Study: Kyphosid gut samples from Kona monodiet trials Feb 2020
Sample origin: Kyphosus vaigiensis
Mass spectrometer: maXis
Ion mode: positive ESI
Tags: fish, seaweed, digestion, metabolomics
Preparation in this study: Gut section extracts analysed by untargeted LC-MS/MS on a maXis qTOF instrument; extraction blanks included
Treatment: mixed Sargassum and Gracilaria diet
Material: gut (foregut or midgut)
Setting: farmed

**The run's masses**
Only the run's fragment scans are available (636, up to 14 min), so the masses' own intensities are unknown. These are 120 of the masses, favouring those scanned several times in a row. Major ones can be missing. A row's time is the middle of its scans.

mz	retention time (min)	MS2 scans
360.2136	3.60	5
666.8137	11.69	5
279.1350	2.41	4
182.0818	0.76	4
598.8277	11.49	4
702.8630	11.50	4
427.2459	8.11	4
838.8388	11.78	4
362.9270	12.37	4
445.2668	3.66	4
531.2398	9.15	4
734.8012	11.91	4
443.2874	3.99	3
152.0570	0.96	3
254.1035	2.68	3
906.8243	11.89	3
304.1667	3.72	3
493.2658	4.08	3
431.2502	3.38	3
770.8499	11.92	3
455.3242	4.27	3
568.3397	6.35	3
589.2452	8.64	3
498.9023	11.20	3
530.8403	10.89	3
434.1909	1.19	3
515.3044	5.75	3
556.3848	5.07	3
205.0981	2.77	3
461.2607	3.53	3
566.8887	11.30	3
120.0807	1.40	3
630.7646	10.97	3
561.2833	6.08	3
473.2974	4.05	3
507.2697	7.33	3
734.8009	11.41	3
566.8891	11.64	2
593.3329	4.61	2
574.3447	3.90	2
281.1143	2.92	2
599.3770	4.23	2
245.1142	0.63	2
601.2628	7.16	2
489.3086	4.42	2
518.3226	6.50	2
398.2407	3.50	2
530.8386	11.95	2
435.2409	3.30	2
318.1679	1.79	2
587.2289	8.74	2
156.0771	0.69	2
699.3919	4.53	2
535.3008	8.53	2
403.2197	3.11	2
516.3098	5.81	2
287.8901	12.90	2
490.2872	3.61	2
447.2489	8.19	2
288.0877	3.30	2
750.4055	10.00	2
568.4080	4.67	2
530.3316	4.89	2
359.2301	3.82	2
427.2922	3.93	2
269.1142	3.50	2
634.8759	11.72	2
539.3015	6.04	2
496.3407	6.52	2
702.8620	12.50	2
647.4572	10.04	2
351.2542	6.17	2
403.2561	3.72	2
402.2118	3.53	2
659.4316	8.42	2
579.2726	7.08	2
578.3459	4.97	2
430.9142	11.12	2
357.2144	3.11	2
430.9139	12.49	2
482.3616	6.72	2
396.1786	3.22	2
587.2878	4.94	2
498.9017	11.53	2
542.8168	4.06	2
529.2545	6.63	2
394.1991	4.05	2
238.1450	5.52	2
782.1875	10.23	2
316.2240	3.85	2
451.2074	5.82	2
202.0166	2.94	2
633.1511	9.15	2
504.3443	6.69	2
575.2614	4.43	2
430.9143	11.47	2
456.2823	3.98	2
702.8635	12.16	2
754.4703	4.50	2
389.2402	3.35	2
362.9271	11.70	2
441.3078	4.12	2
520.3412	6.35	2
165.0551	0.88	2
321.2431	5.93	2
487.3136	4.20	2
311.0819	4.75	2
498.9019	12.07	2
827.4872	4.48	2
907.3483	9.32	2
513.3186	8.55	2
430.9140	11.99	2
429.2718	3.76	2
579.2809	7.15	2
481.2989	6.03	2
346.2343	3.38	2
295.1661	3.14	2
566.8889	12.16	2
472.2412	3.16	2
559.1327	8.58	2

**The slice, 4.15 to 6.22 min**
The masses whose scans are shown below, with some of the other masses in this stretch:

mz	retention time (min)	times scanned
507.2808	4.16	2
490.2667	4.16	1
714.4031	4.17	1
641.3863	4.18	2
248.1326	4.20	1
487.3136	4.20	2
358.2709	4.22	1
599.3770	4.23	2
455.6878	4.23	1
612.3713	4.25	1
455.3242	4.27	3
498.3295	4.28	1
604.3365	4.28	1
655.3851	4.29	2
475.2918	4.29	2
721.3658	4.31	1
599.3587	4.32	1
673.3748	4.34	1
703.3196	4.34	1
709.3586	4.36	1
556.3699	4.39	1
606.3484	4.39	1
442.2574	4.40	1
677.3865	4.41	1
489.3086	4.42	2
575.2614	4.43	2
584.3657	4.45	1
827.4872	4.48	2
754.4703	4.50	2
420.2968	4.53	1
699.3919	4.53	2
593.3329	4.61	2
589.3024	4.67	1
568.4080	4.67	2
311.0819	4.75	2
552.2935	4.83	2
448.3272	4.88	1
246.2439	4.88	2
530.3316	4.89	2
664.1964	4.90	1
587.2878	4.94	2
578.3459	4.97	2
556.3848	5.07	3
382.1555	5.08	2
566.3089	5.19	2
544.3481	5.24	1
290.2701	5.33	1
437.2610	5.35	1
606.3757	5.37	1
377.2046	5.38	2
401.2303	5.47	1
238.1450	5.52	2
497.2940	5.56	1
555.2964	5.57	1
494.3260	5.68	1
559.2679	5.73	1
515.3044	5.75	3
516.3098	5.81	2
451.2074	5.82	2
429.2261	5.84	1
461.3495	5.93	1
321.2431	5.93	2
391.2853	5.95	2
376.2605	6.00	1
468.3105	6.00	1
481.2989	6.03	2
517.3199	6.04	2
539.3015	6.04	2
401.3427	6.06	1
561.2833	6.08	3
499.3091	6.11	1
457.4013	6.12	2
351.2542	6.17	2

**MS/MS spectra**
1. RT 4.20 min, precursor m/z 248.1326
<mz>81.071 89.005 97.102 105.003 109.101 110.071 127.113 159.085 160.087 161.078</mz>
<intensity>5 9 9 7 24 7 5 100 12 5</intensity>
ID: Low-mass fragments fit 109.101 C8H13+, 97.102 C7H13+.

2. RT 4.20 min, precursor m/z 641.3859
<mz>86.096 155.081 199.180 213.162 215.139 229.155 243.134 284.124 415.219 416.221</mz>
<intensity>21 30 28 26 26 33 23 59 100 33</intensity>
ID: C30H53N6O9+; most likely C30H52N6O9 as [M+H]+. No structure assigned. A better scan would help confirm this. Estimated probability 0.83.
Annotated peaks:
- 415.219 C18H31N4O7+
- 284.124 C12H18N3O5+
- 229.155 C11H21N2O3+
- 215.139 C10H19N2O3+
- 199.180 C11H23N2O+
- 155.081 C7H11N2O2+
- 86.096 C5H12N+

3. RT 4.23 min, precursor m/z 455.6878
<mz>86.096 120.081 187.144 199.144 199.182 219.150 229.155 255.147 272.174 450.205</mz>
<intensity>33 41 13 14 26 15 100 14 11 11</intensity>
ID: Low-mass fragments fit 120.081 C8H10N+, 86.096 C5H12N+. Possible markers: 120.081 (phenylalanine immonium), 86.096 (leucine or isoleucine immonium).

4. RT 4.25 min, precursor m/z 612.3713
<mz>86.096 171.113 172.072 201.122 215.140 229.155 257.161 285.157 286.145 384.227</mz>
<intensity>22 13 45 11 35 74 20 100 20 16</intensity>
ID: C28H50N7O8+; most likely C28H49N7O8 as [M+H]+. No structure assigned. Estimated probability 0.88.
Annotated peaks:
- 384.227 C19H32N2O6+•
- 257.161 C11H21N4O3+
- 229.155 C11H21N2O3+
- 215.140 C10H19N2O3+
- 172.072 C6H10N3O3+
- 171.113 C8H15N2O2+
- 86.096 C5H12N+

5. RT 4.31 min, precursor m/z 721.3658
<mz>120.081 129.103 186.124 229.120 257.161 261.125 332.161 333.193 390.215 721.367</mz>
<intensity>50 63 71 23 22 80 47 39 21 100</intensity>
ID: C36H49N8O8+; most likely C36H48N8O8 as [M+H]+. No structure assigned. Estimated probability 0.89.
Annotated peaks:
- 721.367 C36H49N8O8+ (precursor)
- 261.125 C17H15N3+•
- 257.161 C11H21N4O3+
- 229.120 C11H13N6+
- 186.124 C8H16N3O2+
- 129.103 C6H13N2O+
- 120.081 C8H10N+

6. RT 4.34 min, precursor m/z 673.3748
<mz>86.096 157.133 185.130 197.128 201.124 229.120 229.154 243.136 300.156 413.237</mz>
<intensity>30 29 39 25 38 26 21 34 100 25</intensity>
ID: C30H53N6O11+; most likely C30H52N6O11 as [M+H]+. No structure assigned. A better scan would help confirm this. Estimated probability 0.77.
Annotated peaks:
- 300.156 C13H22N3O5+
- 229.154 C11H21N2O3+
- 229.120 C11H13N6+
- 201.124 C9H17N2O3+
- 197.128 C10H17N2O2+
- 157.133 C8H17N2O+
- 86.096 C5H12N+

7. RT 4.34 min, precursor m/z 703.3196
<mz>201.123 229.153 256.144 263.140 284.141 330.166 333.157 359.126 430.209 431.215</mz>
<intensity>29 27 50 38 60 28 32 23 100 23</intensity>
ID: Tentative composition C35H43N8O8+. Estimated probability 0.56.
Chance of each structure for C35H42N8O8 [M+H]+:
- NC(=O)CCC(NC(=O)C(Cc1c[nH]c2ccccc12)NC(=O)C1CCCN1C(=O)C(Cc1c[nH]c2ccccc12)NC(=O)C(N)CO)C(=O)O (14%)
- none of these (86%)
Annotated peaks:
- 430.209 C21H28N5O5+
- 263.140 C14H19N2O3+
- 256.144 C15H18N3O+
- 201.123 C9H17N2O3+

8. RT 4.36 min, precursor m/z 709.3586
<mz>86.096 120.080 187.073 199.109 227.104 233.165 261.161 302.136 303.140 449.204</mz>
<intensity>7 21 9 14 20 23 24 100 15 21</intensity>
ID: Low-mass fragments fit 120.080 C8H10N+, 86.096 C5H12N+. Possible markers: 120.080 (phenylalanine immonium).

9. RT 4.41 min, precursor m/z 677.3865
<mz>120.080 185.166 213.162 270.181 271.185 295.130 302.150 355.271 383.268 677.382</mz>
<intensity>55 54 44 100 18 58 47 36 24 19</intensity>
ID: C33H53N6O9+; most likely C33H52N6O9 as [M+H]+. No structure assigned. Estimated probability 0.92.
Annotated peaks:
- 677.382 C33H53N6O9+ (precursor)
- 355.271 C18H35N4O3+
- 302.150 C16H20N3O3+
- 270.181 C13H24N3O3+
- 120.080 C8H10N+

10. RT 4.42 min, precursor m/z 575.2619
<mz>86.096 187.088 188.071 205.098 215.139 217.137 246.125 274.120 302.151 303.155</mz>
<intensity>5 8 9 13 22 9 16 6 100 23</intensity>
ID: The ion is C30H35N6O6+. Estimated probability 0.98. Class: Polypeptides.
Annotated peaks:
- 215.139 C10H19N2O3+
- 205.098 C11H13N2O2+
- 188.071 C11H10NO2+
- 86.096 C5H12N+

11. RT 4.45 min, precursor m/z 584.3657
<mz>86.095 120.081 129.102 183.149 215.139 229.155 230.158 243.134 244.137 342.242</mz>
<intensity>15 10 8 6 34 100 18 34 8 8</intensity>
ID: C28H50N5O8+; most likely C28H49N5O8 as [M+H]+. No structure assigned. Estimated probability 0.88.
Annotated peaks:
- 342.242 C22H32NO2+
- 243.134 C11H19N2O4+
- 229.155 C11H21N2O3+
- 215.139 C10H19N2O3+
- 183.149 C10H19N2O+
- 129.102 C6H13N2O+
- 120.081 C8H10N+
- 86.095 C5H12N+

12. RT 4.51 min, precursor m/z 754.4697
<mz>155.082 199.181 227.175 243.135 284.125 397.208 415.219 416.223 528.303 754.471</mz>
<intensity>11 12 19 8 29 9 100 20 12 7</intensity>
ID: Tentative composition C36H64N7O10+. Estimated probability 0.69.
Annotated peaks:
- 754.471 C36H64N7O10+ (precursor)
- 528.303 C24H42N5O8+
- 415.219 C18H31N4O7+
- 243.135 C12H15N6+
- 227.175 C12H23N2O2+
- 199.181 C11H23N2O+
- 155.082 C7H11N2O2+

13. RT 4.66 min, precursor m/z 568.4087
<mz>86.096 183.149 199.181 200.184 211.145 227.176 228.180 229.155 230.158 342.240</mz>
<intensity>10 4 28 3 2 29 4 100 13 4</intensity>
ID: C29H54N5O6+; most likely C29H53N5O6 as [M+H]+. No structure assigned. Estimated probability 0.97.
Annotated peaks:
- 229.155 C11H21N2O3+
- 227.176 C12H23N2O2+
- 199.181 C11H23N2O+
- 86.096 C5H12N+

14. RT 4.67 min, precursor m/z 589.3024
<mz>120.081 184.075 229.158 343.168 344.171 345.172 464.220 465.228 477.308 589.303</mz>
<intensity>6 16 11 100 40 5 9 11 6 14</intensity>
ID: [M+H]+ of C33H40N4O6; best candidate, uncertain: C=CC1=C(C)C(CC2=NC(=Cc3[nH]c(CC4NC(=O)C(C)=C4CC)c(C)c3CCC(=O)O)C(CCC(=O)O)=C2C)NC1=O. Estimated probability 0.51.
Chance of each structure for C33H40N4O6 [M+H]+:
- C=CC1=C(C)C(CC2=NC(=Cc3[nH]c(CC4NC(=O)C(C)=C4CC)c(C)c3CCC(=O)O)C(CCC(=O)O)=C2C)NC1=O (51%)
- none of these (49%)
Annotated peaks:
- 589.303 C33H41N4O6+ (precursor)
- 465.228 C28H33O6+ (C5H8N4 lost)
- 229.158 C16H21O+
- 184.075 C12H10NO+
- 120.081 C8H10N+

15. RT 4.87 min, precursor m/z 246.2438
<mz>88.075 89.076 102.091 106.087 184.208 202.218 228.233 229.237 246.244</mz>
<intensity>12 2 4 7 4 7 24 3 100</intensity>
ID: The ion is C14H32NO2+. Estimated probability 1.00. Class: Fatty Acyls.
Annotated peaks:
- 246.244 C14H32NO2+ (precursor)
- 228.233 C14H30NO+ (H2O lost)

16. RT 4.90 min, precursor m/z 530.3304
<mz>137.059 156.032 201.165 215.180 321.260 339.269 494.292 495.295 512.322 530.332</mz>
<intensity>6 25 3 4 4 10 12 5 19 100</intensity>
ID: Unassigned.

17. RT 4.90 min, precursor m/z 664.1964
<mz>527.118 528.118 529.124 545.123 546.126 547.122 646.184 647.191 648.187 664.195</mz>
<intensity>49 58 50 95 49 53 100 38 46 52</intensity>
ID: Formula C34H26FN7O7 ([M+H]+), rings plus double bonds: 25. No structure assigned.
Annotated peaks:
- 664.195 C34H27FN7O7+ (precursor)
- 647.191 C34H26FN7O6+•
- 646.184 C34H25FN7O6+ (H2O lost)
- 547.122 C30H19N4O7+ (C4H8FN3 lost)

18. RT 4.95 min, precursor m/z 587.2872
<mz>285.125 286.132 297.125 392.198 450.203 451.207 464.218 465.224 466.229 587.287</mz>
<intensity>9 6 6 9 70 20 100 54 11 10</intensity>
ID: C33H39N4O6+; most likely C33H38N4O6 as [M+H]+. No structure assigned. Estimated probability 0.99.
Annotated peaks:
- 587.287 C33H39N4O6+ (precursor)
- 465.224 C26H31N3O5+•
- 464.218 C26H30N3O5+ (C7H9NO lost)
- 285.125 C16H17N2O3+

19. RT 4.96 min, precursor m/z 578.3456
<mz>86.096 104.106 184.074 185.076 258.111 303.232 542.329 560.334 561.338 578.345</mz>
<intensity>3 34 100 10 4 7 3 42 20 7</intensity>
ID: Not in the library, but it fragments like LPC 18:2 offset by +58.0055 = +C2H2O2. So [M+H]+ of C28H52NO9P. The link is tentative.
Annotated peaks:
- 578.345 C28H53NO9P+ (precursor)
- 560.334 C28H51NO8P+ (H2O lost)
- 184.074 C5H15NO4P+
- 104.106 C5H14NO+
- 86.096 C5H12N+

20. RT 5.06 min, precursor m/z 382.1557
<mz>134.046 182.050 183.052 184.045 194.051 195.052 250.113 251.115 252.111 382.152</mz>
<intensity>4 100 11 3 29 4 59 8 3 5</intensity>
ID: [M+H]+ of C16H23N5O4S, probably CSc1nc(NCC=C(C)C)c2ncn(C3OC(CO)C(O)C3O)c2n1. Estimated probability 0.75. Class: Purine nucleosides.
Chance of each structure for C16H23N5O4S [M+H]+:
- CSc1nc(NCC=C(C)C)c2ncn(C3OC(CO)C(O)C3O)c2n1 (75%)
- none of these (25%)
Annotated peaks:
- 382.152 C16H24N5O4S+ (precursor)
- 194.051 C9H10N2OS+•
- 182.050 C6H8N5S+

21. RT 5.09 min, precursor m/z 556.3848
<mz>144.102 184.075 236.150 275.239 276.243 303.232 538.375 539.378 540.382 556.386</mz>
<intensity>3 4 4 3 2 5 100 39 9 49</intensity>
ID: Tentative composition C30H54NO8+. Estimated probability 0.69.
Annotated peaks:
- 556.386 C30H54NO8+ (precursor)
- 538.375 C30H52NO7+ (H2O lost)
- 303.232 C20H31O2+

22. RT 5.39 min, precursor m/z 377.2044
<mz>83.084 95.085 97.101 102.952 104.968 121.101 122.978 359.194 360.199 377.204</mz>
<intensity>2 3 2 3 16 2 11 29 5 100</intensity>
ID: Mass differences fit H2O to 359.194. Low-mass fragments fit 121.101 C9H13+, 97.101 C7H13+, 95.085 C7H11+.

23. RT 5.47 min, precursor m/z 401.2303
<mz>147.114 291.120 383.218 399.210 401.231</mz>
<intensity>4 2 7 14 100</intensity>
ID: C22H34NaO5+; most likely C22H34O5 as [M+Na]+. No structure assigned.

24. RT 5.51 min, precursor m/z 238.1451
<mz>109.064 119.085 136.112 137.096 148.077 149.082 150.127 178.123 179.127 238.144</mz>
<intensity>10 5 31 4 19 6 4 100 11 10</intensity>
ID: C13H20NO3+; most likely C13H19NO3 as [M+H]+. No structure assigned. Estimated probability 0.86.
Annotated peaks:
- 238.144 C13H20NO3+ (precursor)
- 178.123 C11H16NO+ (C2H4O2 lost)
- 136.112 C9H14N+ (C4H6O3 lost)
- 119.085 C9H11+ (C4H9NO3 lost)
- 109.064 C7H9O+ (C6H11NO2 lost)

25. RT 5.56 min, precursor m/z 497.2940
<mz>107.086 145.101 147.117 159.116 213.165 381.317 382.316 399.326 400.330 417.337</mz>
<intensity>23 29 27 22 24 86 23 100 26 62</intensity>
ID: The ion is C27H45O6S+. Estimated probability 1.00.
Annotated peaks:
- 417.337 C27H45O3+ (SO3 lost)
- 399.326 C27H43O2+ (H2O4S lost)
- 381.317 C24H45OS+ (C3O5 lost)
- 159.116 C12H15+
- 147.117 C11H15+
- 145.101 C11H13+
- 107.086 C8H11+

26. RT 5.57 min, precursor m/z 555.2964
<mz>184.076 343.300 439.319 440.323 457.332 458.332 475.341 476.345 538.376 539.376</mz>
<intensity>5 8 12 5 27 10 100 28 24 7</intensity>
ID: [M+Na]+ of C27H48O8S; a weak lead is 5b-Cyprinol sulfate, CC(CCCC(CO)COS(=O)(=O)O)C1CCC2C3C(O)CC4CC(O)CCC4(C)C3CC(O)C12C or something close to it. Estimated probability 0.51. Class: Steroids and steroid derivatives.
Annotated peaks:
- 475.341 C27H48NaO5+ (SO3 lost)
- 439.319 C24H48NaO3S+ (C3O5 lost)
- 343.300 C24H39O+

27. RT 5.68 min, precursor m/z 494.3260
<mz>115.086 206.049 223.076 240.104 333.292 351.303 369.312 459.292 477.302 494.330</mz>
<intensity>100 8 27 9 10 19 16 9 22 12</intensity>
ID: C23H48N3O6S+; most likely C23H47N3O6S as [M+H]+. No structure assigned. Estimated probability 0.99.
Chance of each structure for C23H47N3O6S [M+H]+:
- CCCCCCCCCCCCCC(O)CC(=O)NC(CCCN)C(=O)NCCS(=O)(=O)O (in silico) (21%)
- none of these (79%)
Annotated peaks:
- 494.330 C23H48N3O6S+ (precursor)
- 369.312 C21H41N2O3+ (C2H7NO3S lost)
- 240.104 C12H18NO2S+
- 206.049 C7H12NO4S+
- 115.086 C5H11N2O+

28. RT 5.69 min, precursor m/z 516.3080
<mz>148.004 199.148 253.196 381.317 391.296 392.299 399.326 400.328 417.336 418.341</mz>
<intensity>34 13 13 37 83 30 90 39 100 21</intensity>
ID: The ion is C27H47O7S+. What was isolated is the M+1 isotope of that ion.

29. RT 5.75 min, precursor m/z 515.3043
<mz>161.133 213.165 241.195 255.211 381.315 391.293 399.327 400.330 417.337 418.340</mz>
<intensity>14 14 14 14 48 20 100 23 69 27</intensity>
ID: The ion is C27H47O7S+. Estimated probability 1.00.
Annotated peaks:
- 417.337 C27H45O3+ (H2O4S lost)
- 399.327 C24H47O2S+ (C3O5 lost)
- 255.211 C19H27+
- 241.195 C18H25+
- 161.133 C12H17+

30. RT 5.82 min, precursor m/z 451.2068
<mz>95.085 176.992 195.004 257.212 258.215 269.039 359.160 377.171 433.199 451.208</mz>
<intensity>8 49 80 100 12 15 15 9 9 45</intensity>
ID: Tentatively the lipid LPG 12:0 (C18H37O9P, [M+Na]+). Estimated probability 0.58.
Annotated peaks:
- 451.208 C18H37NaO9P+ (precursor)
- 269.039 C6H15NaO8P+ (C12H22O lost)
- 257.212 C15H29O3+ (C3H8NaO6P lost)
- 195.004 C3H9NaO6P+
- 176.992 C3H7NaO5P+
- 95.085 C7H11+

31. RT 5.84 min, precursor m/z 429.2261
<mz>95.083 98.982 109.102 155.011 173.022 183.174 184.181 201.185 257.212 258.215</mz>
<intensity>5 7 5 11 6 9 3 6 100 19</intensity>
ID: Appears at about the same time as scan 30, and the two masses fit one molecule, C18H37O9P, as [M+Na]+ there and [M+H]+ here. Tentatively the lipid LPG 12:0 (C18H37O9P, [M+H]+). Estimated probability 0.66.
Annotated peaks:
- 257.212 C15H29O3+ (C3H9O6P lost)
- 201.185 C12H25O2+
- 183.174 C12H23O+
- 155.011 C3H8O5P+
- 109.102 C8H13+

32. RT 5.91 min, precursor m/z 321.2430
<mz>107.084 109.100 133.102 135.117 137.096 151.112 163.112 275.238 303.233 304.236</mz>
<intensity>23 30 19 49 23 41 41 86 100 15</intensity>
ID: [M+H]+ of C20H32O3; a weak lead is 12,15-Epoxy-13,14-dimethyloctadeca-12,14,16-trienoic acid, CC=Cc1oc(CCCCCCCCCCC(=O)O)c(C)c1C or something close to it. Estimated probability 0.57.
Annotated peaks:
- 303.233 C20H31O2+ (H2O lost)
- 275.238 C19H31O+ (CH2O2 lost)
- 163.112 C11H15O+ (C9H18O2 lost)
- 151.112 C10H15O+ (C10H18O2 lost)
- 137.096 C9H13O+ (C11H20O2 lost)
- 135.117 C10H15+ (C10H18O3 lost)
- 133.102 C10H13+ (C10H20O3 lost)
- 109.100 C8H13+

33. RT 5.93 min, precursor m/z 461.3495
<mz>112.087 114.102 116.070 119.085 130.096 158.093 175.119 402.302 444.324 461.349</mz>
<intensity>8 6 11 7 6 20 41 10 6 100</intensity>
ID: Level 3: C26H44N4O3 | [M+H]+ | FA 20:4 amide of arginine or isomer.
Annotated peaks:
- 461.349 C26H45N4O3+ (precursor)
- 444.324 C26H42N3O3+ (NH3 lost)
- 402.302 C25H40NO3+ (CH5N3 lost)
- 175.119 C6H15N4O2+
- 158.093 C6H12N3O2+
- 130.096 C5H12N3O+
- 119.085 C9H11+
- 116.070 C5H10NO2+
- 114.102 C5H12N3+
- 112.087 C5H10N3+

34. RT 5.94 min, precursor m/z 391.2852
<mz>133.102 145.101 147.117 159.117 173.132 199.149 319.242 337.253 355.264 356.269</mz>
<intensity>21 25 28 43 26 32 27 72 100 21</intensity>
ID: C24H39O4+; most likely C24H38O4 as [M+H]+. No structure assigned. Estimated probability 0.78. Class: Steroids and steroid derivatives.
Chance of each structure for C24H38O4 [M+H]+:
- 3beta,6beta-Dihydroxychol-4-en-24-oic Acid, CC(CCC(=O)O)C1CCC2C3CC(O)C4=CC(O)CCC4(C)C3CCC12C (6%)
- 3beta,7beta-Dihydroxychol-5-en-24-oic Acid, CC(CCC(=O)O)C1CCC2C3C(O)C=C4CC(O)CCC4(C)C3CCC12C (6%)
- none of these (88%)
Annotated peaks:
- 355.264 C24H35O2+ (2 H2O lost)
- 337.253 C24H33O+ (3 H2O lost)
- 319.242 C24H31+
- 199.149 C15H19+ (C9H20O4 lost)
- 173.132 C13H17+
- 159.117 C12H15+
- 147.117 C11H15+
- 145.101 C11H13+
- 133.102 C10H13+

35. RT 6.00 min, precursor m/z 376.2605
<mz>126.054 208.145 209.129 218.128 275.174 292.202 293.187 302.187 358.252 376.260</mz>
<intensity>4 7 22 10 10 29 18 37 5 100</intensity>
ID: The ion is C21H34N3O3+. Estimated probability 0.94.
Annotated peaks:
- 376.260 C21H34N3O3+ (precursor)
- 293.187 C16H25N2O3+ (C5H9N lost)
- 292.202 C16H26N3O2+ (C5H8O lost)
- 275.174 C16H23N2O2+ (C5H11NO lost)
- 218.128 C12H16N3O+ (C9H18O2 lost)
- 209.129 C11H17N2O2+ (C10H17NO lost)
- 208.145 C11H18N3O+ (C10H16O2 lost)
- 126.054 C6H8NO2+

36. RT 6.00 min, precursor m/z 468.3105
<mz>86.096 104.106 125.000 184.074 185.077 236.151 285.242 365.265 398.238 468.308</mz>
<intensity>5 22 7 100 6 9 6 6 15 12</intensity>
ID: Fragments are those of a lysophosphatidylcholine. Mass fits LPC 14:0, C22H46NO7P, as [M+H]+. The spectrum gives chain length, not branching or attachment site.
Annotated peaks:
- 468.308 C22H47NO7P+ (precursor)
- 285.242 C17H33O3+ (C5H14NO4P lost)
- 184.074 C5H15NO4P+
- 125.000 C2H6O4P+
- 104.106 C5H14NO+
- 86.096 C5H12N+

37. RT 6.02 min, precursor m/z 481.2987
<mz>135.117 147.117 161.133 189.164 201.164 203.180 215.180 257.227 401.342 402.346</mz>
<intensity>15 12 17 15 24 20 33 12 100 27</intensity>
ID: C27H45O5S+; most likely C27H48O7S as [M+H-2H2O]+. No structure assigned. Estimated probability 0.82.
Annotated peaks:
- 401.342 C27H45O2+ (SO3 lost)
- 257.227 C19H29+
- 215.180 C16H23+
- 203.180 C15H23+
- 201.164 C15H21+
- 189.164 C14H21+
- 161.133 C12H17+
- 147.117 C11H15+
- 135.117 C10H15+

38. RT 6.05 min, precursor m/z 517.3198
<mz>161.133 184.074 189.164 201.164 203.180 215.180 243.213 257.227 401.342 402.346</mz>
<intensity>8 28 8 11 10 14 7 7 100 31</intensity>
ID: Comes out with scan 37, and the two masses fit one molecule, C27H48O7S, as [M+H-2H2O]+ there and [M+H]+ here. So this ion is probably C27H49O7S+.
Chance of each structure for C27H48O7S [M+H]+:
- CC(CO)CCCC(C)C1CCC2C3C(O)CC4C(O)C(OS(=O)(=O)O)CCC4(C)C3CCC12C (7%)
- CC(CCCC(CO)COS(=O)(=O)O)C1CCC2C3C(O)CC4CC(O)CCC4(C)C3CCC12C (in silico) (7%)
- CC(CCCC(C)C1CCC2C3C(O)CC4C(O)C(O)CCC4(C)C3CCC12C)COS(=O)(=O)O (5%)
- none of these (81%)
Annotated peaks:
- 401.342 C24H49O2S+ (C3O5 lost)
- 257.227 C19H29+
- 243.213 C15H31S+
- 215.180 C16H23+
- 203.180 C15H23+
- 201.164 C15H21+
- 189.164 C14H21+
- 161.133 C12H17+

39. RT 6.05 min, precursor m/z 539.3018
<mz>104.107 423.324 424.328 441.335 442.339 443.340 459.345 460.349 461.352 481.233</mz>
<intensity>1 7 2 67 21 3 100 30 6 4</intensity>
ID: C27H48NaO7S+; most likely C27H48O7S as [M+Na]+. No structure assigned. Estimated probability 0.87. Class: Steroids and steroid derivatives.
Annotated peaks:
- 459.345 C27H48NaO4+ (SO3 lost)
- 441.335 C27H46NaO3+ (H2O4S lost)
- 423.324 C24H48NaO2S+ (C3O5 lost)

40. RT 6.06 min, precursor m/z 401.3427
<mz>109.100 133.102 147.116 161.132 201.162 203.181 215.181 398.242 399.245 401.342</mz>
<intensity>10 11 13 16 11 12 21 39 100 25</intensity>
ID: The ion is C27H45O2+. A better scan would help confirm this. Much of the strong signal is not assigned to this ion.

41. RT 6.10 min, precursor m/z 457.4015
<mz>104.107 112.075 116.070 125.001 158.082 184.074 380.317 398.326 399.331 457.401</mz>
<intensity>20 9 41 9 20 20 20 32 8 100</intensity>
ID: Tentative formulas, best first: C26H53N2O4+, score 0.39. Mass differences fit C3H9N to 398.326. Low-mass fragments fit 158.082 C7H12NO3+, 116.070 C5H10NO2+, 104.107 C5H14NO+. Possible markers: 104.107 (choline).

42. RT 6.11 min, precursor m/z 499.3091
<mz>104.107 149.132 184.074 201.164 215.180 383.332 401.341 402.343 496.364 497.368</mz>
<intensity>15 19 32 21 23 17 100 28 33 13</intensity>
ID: Elutes with scan 37, and together they fit one molecule, C27H48O7S, as [M+H-2H2O]+ there and [M+H-H2O]+ here. Without that clue: Low-mass fragments fit 149.132 C11H17+, 104.107 C5H14NO+. Possible markers: 104.107 (choline).

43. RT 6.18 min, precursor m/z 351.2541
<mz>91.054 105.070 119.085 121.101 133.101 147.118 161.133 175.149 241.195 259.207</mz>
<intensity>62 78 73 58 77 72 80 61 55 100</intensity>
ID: C21H35O4+; most likely C21H34O4 as [M+H]+. No structure assigned. Estimated probability 0.91.
Annotated peaks:
- 259.207 C18H27O+ (C3H8O3 lost)
- 241.195 C18H25+
- 175.149 C13H19+ (C8H16O4 lost)
- 161.133 C12H17+ (C9H18O4 lost)
- 147.118 C11H15+
- 133.101 C10H13+
- 121.101 C9H13+
- 119.085 C9H11+
- 105.070 C8H9+
- 91.054 C7H7+

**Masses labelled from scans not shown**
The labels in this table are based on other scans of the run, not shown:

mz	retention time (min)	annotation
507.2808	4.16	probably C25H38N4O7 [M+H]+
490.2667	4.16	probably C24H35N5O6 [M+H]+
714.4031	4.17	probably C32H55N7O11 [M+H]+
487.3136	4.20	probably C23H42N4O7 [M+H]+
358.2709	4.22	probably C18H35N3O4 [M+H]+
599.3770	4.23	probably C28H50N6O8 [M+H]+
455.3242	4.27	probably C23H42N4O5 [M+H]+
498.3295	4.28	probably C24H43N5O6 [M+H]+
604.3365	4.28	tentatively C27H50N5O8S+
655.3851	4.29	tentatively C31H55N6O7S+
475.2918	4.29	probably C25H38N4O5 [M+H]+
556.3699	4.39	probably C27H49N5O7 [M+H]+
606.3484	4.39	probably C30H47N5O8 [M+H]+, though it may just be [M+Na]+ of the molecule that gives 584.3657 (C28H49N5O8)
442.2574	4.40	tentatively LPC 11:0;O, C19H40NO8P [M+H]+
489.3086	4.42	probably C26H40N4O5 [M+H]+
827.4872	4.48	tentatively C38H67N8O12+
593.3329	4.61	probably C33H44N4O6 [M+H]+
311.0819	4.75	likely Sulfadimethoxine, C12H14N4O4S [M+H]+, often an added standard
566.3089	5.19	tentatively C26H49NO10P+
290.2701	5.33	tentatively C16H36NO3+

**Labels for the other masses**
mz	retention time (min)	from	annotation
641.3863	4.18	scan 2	probably C30H52N6O9 [M+H]+
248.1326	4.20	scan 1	unassigned
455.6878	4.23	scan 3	unassigned
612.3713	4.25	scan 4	probably C28H49N7O8 [M+H]+
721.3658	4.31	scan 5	probably C36H48N8O8 [M+H]+
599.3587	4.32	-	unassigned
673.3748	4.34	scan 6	probably C30H52N6O11 [M+H]+
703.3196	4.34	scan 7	tentatively C35H43N8O8+
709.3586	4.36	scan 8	unassigned
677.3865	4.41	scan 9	probably C33H52N6O9 [M+H]+
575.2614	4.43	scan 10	C30H35N6O6+
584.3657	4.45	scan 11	probably C28H49N5O8 [M+H]+
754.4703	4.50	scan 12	tentatively C36H64N7O10+
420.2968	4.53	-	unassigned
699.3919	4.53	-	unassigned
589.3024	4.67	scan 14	tentatively C=CC1=C(C)C(CC2=NC(=Cc3[nH]c(CC4NC(=O)C(C)=C4CC)c(C)c3CCC(=O)O)C(CCC(=O)O)=C2C)NC1=O, C33H40N4O6 [M+H]+
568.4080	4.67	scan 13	probably C29H53N5O6 [M+H]+
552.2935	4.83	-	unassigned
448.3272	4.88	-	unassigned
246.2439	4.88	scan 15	C14H32NO2+
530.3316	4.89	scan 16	unassigned
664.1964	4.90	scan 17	probably C34H26FN7O7 [M+H]+
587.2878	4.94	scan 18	probably C33H38N4O6 [M+H]+
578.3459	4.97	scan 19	probably C28H52NO9P [M+H]+
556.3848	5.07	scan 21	tentatively C30H54NO8+
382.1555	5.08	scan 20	likely CSc1nc(NCC=C(C)C)c2ncn(C3OC(CO)C(O)C3O)c2n1, C16H23N5O4S [M+H]+
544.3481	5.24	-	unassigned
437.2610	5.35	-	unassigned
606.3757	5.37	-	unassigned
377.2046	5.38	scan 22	unassigned
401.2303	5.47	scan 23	probably C22H34O5 [M+Na]+
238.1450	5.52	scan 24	probably C13H19NO3 [M+H]+
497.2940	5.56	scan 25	C27H45O6S+
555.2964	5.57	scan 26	tentatively 5b-Cyprinol sulfate or an isomer, C27H48O8S [M+Na]+
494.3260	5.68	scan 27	probably C23H47N3O6S [M+H]+
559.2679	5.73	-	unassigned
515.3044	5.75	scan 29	C27H47O7S+
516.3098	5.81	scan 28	perhaps an isotope peak of C27H47O7S+
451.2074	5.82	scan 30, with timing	probably [M+Na]+ of the molecule that gives 429.2261 (tentatively LPG 12:0)
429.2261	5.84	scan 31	tentatively LPG 12:0, C18H37O9P [M+H]+
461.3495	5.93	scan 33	tentatively FA 20:4 amide of arginine or an isomer, C26H44N4O3 [M+H]+
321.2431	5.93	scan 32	tentatively 12,15-Epoxy-13,14-dimethyloctadeca-12,14,16-trienoic acid or an isomer, C20H32O3 [M+H]+
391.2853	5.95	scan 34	probably C24H38O4 [M+H]+
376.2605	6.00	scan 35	C21H34N3O3+
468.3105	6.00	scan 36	LPC 14:0, C22H46NO7P [M+H]+
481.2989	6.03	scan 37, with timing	probably [M+H-2H2O]+ of the molecule that gives 517.3199 (C27H48O7S)
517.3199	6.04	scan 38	probably C27H48O7S [M+H]+
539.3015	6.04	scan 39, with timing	probably [M+Na]+ of the molecule that gives 517.3199 (C27H48O7S)
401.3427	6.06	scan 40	probably C27H45O2+ (the spectrum may be mixed)
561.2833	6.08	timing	probably [M+2Na-H]+ of the molecule that gives 517.3199 (C27H48O7S)
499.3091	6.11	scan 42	unassigned
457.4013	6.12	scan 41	unassigned
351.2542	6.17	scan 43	probably C21H34O4 [M+H]+

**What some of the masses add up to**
- At 5.84 min, 2 masses probably come from one molecule, tentatively LPG 12:0 (C18H37O9P): 429.2261 [M+H]+ and 451.2074 [M+Na]+.
- At 6.04 min, 4 masses probably come from one molecule, C27H48O7S: 517.3199 [M+H]+, 539.3015 [M+Na]+, 481.2989 [M+H-2H2O]+ and 561.2833 [M+2Na-H]+.